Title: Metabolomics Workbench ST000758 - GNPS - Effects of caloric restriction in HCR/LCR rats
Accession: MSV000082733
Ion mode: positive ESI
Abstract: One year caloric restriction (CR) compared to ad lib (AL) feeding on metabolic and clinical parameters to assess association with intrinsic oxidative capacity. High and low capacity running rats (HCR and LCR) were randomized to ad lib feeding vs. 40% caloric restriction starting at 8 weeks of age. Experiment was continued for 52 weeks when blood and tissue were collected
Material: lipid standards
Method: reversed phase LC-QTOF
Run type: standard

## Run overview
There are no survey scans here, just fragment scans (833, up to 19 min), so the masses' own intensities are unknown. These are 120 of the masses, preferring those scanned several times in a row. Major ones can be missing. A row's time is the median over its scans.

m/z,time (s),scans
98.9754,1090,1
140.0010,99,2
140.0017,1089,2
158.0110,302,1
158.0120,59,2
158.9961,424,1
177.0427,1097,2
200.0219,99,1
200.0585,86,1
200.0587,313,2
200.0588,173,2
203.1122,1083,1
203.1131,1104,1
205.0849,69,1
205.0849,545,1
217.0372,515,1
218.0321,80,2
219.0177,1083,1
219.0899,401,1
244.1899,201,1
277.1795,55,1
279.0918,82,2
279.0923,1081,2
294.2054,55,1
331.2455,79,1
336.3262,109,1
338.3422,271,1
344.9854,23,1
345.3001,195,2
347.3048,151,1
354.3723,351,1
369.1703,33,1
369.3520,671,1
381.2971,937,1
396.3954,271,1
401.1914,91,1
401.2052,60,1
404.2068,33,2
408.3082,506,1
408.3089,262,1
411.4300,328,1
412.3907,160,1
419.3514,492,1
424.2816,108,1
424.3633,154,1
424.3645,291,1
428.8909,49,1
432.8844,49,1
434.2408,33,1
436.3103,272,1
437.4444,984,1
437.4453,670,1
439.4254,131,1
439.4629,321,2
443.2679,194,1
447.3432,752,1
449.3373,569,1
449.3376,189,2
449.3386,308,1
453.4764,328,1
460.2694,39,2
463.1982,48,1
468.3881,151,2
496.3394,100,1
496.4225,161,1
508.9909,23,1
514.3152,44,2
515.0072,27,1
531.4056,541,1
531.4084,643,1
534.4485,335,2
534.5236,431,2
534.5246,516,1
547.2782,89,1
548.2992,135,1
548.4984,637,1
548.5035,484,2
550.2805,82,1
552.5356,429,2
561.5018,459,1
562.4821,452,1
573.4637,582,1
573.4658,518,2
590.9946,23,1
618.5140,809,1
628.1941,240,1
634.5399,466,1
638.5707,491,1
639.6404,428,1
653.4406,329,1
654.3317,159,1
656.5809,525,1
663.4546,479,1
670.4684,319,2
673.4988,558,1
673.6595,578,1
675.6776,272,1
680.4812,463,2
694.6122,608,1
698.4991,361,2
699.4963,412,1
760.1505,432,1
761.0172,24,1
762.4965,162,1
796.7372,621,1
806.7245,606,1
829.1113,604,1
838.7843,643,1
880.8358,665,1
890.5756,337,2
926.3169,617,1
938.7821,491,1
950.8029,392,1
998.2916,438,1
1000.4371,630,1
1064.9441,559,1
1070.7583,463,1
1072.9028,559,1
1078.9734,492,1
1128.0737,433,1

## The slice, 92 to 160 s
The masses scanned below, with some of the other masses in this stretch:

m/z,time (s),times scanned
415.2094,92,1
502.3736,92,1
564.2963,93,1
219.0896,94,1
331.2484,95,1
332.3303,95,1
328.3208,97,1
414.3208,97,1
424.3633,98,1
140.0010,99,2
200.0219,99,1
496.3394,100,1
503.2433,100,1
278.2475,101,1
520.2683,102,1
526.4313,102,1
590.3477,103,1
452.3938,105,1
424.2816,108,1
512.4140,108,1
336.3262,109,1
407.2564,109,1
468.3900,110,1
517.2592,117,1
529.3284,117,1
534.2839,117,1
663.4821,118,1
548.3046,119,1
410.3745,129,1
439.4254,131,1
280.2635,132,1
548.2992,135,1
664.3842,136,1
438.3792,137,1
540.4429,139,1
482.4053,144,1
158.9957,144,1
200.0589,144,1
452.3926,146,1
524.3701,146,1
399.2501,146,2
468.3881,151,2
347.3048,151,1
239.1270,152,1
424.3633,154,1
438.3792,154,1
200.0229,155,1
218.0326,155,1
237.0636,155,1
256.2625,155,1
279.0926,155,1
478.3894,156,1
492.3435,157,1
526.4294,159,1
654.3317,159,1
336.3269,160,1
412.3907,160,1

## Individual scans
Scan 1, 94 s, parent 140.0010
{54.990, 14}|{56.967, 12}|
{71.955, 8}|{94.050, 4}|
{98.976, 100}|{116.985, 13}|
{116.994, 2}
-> Likely inorganic or metal-containing ion.

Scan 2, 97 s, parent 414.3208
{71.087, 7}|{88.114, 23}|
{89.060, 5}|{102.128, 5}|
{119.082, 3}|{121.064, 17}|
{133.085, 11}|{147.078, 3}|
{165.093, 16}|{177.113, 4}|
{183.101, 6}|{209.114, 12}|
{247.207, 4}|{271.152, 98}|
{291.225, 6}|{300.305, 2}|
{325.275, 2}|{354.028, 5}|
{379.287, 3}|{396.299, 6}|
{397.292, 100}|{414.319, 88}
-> Composition C23H44NO5+; not identified further. This scan alone may not settle the call.

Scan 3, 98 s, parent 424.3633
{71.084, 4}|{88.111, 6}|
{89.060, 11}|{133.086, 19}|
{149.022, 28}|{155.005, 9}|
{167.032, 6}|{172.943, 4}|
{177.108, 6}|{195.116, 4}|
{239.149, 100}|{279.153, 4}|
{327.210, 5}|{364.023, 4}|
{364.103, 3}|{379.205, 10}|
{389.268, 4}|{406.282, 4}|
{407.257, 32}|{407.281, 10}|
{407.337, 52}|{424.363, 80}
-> [M+NH4]+ of C22H46O6; probably Laureth-5, CCCCCCCCCCCCOCCOCCOCCOCCOCCO or a near isomer. Likely class: Organooxygen compounds. This scan alone may not settle the call.
Peak formulas, by exact mass: 424.363 C22H50NO6+ (precursor) | 407.337 C22H47O6+ (loss of NH3) | 239.149 C10H23O6+

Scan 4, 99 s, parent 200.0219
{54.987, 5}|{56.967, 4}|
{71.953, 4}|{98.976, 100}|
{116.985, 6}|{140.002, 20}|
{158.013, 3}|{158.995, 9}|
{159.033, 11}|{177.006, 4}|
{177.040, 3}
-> Probably not a sample metabolite as such: calcium adduct ion, CaC6H10NO4+.

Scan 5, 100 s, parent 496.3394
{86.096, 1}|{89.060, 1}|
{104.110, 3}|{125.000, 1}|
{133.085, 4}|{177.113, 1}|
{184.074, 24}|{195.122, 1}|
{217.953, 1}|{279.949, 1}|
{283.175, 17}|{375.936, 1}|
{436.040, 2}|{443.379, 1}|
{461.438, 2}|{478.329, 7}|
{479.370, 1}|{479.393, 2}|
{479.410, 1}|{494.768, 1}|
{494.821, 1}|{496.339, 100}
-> Composition C24H51NO7P+; not identified further. Likely class: Glycerophospholipids.
Peak formulas, by exact mass: 496.339 C24H51NO7P+ (precursor) | 478.329 C24H49NO6P+ (loss of H2O) | 184.074 C5H15NO4P+ | 125.000 C2H6O4P+ | 86.096 C5H12N+

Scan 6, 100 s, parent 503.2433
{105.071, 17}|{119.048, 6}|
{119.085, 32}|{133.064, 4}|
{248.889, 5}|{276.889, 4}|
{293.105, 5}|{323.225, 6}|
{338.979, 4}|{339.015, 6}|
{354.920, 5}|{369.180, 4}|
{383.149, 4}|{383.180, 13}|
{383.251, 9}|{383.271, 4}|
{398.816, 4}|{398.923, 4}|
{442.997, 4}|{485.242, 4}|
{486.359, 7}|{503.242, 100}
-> Small ions: 119.085 C9H11+, 105.071 C8H9+.

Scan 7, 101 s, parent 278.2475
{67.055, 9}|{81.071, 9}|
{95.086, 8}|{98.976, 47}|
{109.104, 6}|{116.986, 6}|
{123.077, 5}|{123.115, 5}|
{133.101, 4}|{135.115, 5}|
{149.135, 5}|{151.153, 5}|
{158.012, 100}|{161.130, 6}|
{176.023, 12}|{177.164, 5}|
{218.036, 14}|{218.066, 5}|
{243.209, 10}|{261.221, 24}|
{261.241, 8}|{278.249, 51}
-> Best ion formula, uncertain: C18H32NO+. Some main peaks are unassigned, so the spectrum may be mixed.

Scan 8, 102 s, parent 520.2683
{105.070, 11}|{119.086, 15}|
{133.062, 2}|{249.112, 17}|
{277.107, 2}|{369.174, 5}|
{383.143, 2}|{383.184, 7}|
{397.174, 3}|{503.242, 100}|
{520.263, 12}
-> Best ion formula, uncertain: C31H38NO6+.
Peak formulas, by exact mass: 520.263 C31H38NO6+ (precursor) | 503.242 C31H35O6+ (loss of NH3) | 383.184 C23H27O5+ | 249.112 C14H17O4+ | 119.086 C9H11+ | 105.070 C8H9+

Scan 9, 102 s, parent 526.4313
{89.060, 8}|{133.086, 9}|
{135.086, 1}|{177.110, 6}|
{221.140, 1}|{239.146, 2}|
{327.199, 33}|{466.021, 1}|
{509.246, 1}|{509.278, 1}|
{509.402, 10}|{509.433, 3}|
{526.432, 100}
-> Best ion formula, uncertain: C27H60NO8+. This spectrum alone may not be enough to confirm it.

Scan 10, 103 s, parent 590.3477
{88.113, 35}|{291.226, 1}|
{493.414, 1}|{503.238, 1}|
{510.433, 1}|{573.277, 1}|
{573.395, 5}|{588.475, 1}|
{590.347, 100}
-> Formula candidates: C36H48NO6+ 0.12. Small ions: 88.113 C5H14N+.

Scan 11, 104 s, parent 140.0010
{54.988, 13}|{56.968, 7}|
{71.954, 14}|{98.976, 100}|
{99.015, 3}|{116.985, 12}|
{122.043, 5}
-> Likely inorganic or metal-containing ion.

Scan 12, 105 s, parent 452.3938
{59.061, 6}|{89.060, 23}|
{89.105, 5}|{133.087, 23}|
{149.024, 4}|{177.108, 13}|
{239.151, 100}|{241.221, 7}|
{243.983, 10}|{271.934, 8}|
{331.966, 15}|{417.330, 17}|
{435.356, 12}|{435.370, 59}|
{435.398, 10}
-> Small ions: 89.060 C4H9O2+, 59.061 C2H7N2+.

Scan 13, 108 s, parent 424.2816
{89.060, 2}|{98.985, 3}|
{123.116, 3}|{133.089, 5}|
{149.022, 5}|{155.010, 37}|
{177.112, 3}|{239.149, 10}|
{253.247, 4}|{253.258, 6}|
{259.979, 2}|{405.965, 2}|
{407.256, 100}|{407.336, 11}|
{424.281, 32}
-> Formula candidates: C20H43NO6P+ 0.71. Assuming C20H43NO6P+: assigned product ions: 407.256 C20H40O6P+, 155.010 C3H8O5P+. Losses from the precursor: NH3 to 407.256.

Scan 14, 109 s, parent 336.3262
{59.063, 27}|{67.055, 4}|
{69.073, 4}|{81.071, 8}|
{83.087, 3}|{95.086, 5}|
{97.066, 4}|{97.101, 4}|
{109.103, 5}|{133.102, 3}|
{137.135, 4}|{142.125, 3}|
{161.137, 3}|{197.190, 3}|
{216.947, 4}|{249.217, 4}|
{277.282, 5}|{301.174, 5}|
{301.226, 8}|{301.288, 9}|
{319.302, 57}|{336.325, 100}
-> Composition C22H42NO+; not identified further.

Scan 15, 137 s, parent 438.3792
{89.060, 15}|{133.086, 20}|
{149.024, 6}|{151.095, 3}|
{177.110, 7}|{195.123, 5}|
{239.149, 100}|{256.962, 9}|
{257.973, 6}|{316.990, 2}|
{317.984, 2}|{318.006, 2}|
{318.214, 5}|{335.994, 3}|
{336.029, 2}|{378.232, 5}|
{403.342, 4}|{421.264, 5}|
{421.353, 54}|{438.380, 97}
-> Likely formula C23H48O6 ([M+NH4]+, ion C23H52NO6+). Likely class: Organooxygen compounds.
Peak formulas, by exact mass: 438.380 C23H52NO6+ (precursor) | 421.353 C23H49O6+ (loss of NH3) | 239.149 C10H23O6+ | 195.123 C8H19O5+
Candidates for C23H48O6 [M+NH4]+, with the chance of each: 2-[2-[2-[2-(2-tridecoxyethoxy)ethoxy]ethoxy]ethoxy]ethanol, CCCCCCCCCCCCCOCCOCCOCCOCCOCCO 0.20 | CCCCCCCCCCCC(C)OCCOCCOCCOCCOCCO (in silico) 0.08 | CC(C)CC(C)CCCC(C)CCOCCOCCOCCOCCOCCO 0.03 | none of these 0.69

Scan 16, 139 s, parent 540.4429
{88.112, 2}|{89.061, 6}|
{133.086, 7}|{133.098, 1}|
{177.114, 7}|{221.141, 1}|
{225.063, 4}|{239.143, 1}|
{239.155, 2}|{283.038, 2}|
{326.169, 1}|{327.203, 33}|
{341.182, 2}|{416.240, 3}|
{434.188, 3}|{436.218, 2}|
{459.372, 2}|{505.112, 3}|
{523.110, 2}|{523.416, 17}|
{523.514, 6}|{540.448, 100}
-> Losses from the precursor: NH3 to 523.416. Small ions: 133.086 C6H13O3+, 88.112 C5H14N+.

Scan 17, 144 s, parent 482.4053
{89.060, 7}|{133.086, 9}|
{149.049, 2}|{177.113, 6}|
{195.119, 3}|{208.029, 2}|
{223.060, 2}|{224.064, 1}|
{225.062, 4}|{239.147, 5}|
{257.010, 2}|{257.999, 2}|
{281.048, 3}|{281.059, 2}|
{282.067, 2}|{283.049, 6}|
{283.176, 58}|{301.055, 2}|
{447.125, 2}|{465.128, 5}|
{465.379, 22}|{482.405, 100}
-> Likely formula C25H52O7 ([M+NH4]+, ion C25H56NO7+). Likely class: Organooxygen compounds.
Peak formulas, by exact mass: 482.405 C25H56NO7+ (precursor) | 465.379 C25H53O7+ (loss of NH3) | 283.176 C12H27O7+
Candidates for C25H52O7 [M+NH4]+, with the chance of each: CCCCCCCCCCCCCOCCOCCOCCOCCOCCOCCO 0.22 | CCCCCCCCCCCC(C)OCCOCCOCCOCCOCCOCCO (in silico) 0.10 | none of these 0.68

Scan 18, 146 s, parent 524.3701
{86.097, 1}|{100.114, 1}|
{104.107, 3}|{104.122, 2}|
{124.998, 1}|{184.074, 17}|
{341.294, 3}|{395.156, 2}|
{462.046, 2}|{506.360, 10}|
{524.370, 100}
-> Level 3: LPC 18:0 | C26H54NO7P | [M+H]+. The spectrum gives chain length, not branching or attachment site.
Peak formulas, by exact mass: 524.370 C26H55NO7P+ (precursor) | 506.360 C26H53NO6P+ (loss of H2O) | 184.074 C5H15NO4P+ | 104.107 C5H14NO+

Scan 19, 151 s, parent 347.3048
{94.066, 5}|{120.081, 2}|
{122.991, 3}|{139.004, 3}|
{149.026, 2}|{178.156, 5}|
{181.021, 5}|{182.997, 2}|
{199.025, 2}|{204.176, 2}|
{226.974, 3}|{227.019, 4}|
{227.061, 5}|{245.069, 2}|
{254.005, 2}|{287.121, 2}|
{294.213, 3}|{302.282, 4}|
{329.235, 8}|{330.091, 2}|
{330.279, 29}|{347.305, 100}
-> Formula candidates: C22H39N2O+ 0.41. Losses from the precursor: NH3 to 330.279. Small ions: 120.081 C8H10N+.

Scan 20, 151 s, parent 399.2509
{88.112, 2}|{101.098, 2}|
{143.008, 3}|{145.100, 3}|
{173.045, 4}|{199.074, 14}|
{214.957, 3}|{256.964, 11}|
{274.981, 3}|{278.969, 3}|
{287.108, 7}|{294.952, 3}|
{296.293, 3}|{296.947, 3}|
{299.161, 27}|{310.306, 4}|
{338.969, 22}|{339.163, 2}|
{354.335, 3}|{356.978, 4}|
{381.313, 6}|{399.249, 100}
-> [M+H]+ of C18H39O7P: Tri(butoxyethyl)phosphate, CCCCOCCOP(=O)(OCCOCCCC)OCCOCCCC, or an isomer much like it.

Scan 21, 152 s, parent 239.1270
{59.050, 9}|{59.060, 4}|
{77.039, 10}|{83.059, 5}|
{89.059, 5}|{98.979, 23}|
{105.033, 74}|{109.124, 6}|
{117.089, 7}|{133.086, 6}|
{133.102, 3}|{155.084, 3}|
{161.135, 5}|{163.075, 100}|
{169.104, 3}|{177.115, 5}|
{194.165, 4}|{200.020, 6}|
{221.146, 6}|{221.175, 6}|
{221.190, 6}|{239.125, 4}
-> Likely formula C13H18O4 ([M+H]+, ion C13H19O4+). This scan alone may not settle the call.
Peak formulas, by exact mass: 239.125 C13H19O4+ (precursor) | 163.075 C10H11O2+ (loss of C3H8O2) | 133.086 C6H13O3+ | 105.033 C7H5O+ | 89.059 C4H9O2+ | 77.039 C6H5+ | 59.050 C3H7O+
Candidates for C13H18O4 [M+H]+, with the chance of each: 2-[2-(2-methoxyethoxy)ethoxy]-1-phenylethanone, COCCOCCOCC(=O)c1ccccc1 0.10 | 1-(2-hydroxypropoxy)propan-2-yl benzoate, CC(O)COCC(C)OC(=O)c1ccccc1 0.07 | none of these 0.83

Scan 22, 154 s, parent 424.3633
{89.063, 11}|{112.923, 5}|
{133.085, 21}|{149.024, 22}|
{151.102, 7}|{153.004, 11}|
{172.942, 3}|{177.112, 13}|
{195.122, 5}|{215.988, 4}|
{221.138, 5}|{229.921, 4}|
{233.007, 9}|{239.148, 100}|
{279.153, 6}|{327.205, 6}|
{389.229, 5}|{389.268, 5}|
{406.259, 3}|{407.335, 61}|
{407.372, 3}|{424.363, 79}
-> [M+NH4]+ of C22H46O6: Laureth-5, CCCCCCCCCCCCOCCOCCOCCOCCOCCO, or an isomer much like it. Likely class: Organooxygen compounds.
Peak formulas, by exact mass: 424.363 C22H50NO6+ (precursor) | 407.335 C22H47O6+ (loss of NH3) | 239.148 C10H23O6+ | 195.122 C8H19O5+
Candidates for C22H46O6 [M+NH4]+, with the chance of each: Laureth-5, CCCCCCCCCCCCOCCOCCOCCOCCOCCO 0.32 | CCCCCCC(C)CCCCOCCOCCOCCOCCOCCO 0.05 | CCCCCCCCCC(C)COCCOCCOCCOCCOCCO 0.04 | CCCCCCCCCCC(C)OCCOCCOCCOCCOCCO 0.04 | none of these 0.55

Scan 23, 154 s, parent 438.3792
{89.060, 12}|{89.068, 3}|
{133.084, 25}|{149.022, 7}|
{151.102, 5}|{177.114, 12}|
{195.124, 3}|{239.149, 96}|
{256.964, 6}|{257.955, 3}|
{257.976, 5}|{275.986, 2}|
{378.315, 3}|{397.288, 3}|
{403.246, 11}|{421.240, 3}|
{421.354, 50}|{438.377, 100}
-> Best ion formula, uncertain: C23H52NO6+. This spectrum alone may not be enough to confirm it.
Peak formulas, by exact mass: 438.377 C23H52NO6+ (precursor) | 421.354 C23H49O6+ (loss of NH3) | 239.149 C10H23O6+
Candidates for C23H48O6 [M+NH4]+, with the chance of each: 2-[2-[2-[2-(2-tridecoxyethoxy)ethoxy]ethoxy]ethoxy]ethanol, CCCCCCCCCCCCCOCCOCCOCCOCCOCCO 0.17 | none of these 0.83

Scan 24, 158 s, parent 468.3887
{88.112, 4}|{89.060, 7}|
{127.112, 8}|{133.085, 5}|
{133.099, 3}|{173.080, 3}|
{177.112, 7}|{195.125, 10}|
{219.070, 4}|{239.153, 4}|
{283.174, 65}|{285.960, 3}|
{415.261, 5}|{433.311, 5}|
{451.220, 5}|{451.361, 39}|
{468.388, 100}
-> Likely formula C24H50O7 ([M+NH4]+, ion C24H54NO7+). Likely class: Organooxygen compounds.
Peak formulas, by exact mass: 468.388 C24H54NO7+ (precursor) | 451.361 C24H51O7+ (loss of NH3) | 283.174 C12H27O7+ | 195.125 C11H17NO2+• | 127.112 C8H15O+
Candidates for C24H50O7 [M+NH4]+, with the chance of each: Hexaethylene glycol monododecyl ether, CCCCCCCCCCCCOCCOCCOCCOCCOCCOCCO 0.45 | CCCCCCCCCCC(C)OCCOCCOCCOCCOCCOCCO (in silico) 0.04 | CCCCCCCC(CCCC)OCCOCCOCCOCCOCCOCCO 0.03 | none of these 0.48

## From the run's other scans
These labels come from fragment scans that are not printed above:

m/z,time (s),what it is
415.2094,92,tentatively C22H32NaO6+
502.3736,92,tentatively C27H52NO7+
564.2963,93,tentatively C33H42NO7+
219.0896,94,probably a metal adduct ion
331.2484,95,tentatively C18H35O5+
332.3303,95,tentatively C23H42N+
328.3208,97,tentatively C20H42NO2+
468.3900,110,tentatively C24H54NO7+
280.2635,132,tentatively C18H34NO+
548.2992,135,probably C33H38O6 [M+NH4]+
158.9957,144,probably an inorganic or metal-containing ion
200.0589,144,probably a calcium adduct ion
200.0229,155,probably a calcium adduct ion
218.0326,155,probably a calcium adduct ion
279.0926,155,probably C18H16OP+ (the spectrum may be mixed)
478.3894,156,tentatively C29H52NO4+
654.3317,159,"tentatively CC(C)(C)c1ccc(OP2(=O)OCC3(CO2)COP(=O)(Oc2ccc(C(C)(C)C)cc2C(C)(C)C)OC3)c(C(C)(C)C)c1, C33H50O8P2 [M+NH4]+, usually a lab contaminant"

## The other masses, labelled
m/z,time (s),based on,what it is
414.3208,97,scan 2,probably C23H44NO5+
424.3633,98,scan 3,"likely Laureth-5 or an isomer, C22H46O6 [M+NH4]+, usually a lab contaminant"
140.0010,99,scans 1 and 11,probably an inorganic or metal-containing ion
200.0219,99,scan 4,probably a calcium adduct ion
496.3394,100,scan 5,C24H51NO7P+
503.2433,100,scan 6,not assigned
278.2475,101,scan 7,tentatively C18H32NO+ (the spectrum may be mixed)
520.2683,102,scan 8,tentatively C31H38NO6+
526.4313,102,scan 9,tentatively C27H60NO8+
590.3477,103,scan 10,not assigned
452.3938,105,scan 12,not assigned
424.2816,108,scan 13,not assigned
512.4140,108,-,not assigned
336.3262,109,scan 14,probably C22H42NO+
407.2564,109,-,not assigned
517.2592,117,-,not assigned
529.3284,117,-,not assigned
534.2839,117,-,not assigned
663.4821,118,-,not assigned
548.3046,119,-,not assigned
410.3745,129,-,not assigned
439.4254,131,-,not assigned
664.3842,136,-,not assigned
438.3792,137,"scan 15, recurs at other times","probably C23H48O6 [M+NH4]+ (perhaps background, or a peak's tail)"
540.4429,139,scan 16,not assigned
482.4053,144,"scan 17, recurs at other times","probably C25H52O7 [M+NH4]+ (perhaps background, or a peak's tail)"
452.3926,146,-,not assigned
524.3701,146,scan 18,"LPC 18:0, C26H54NO7P [M+H]+"
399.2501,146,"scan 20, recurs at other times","likely Tri(butoxyethyl)phosphate or an isomer, C18H39O7P [M+H]+, usually a lab contaminant (perhaps background, or a peak's tail)"
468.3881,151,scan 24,probably C24H50O7 [M+NH4]+
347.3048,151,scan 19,not assigned
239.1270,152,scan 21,probably C13H18O4 [M+H]+
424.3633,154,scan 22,"Laureth-5 or an isomer, C22H46O6 [M+NH4]+, usually a lab contaminant"
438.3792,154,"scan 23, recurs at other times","tentatively C23H52NO6+ (perhaps background, or a peak's tail)"
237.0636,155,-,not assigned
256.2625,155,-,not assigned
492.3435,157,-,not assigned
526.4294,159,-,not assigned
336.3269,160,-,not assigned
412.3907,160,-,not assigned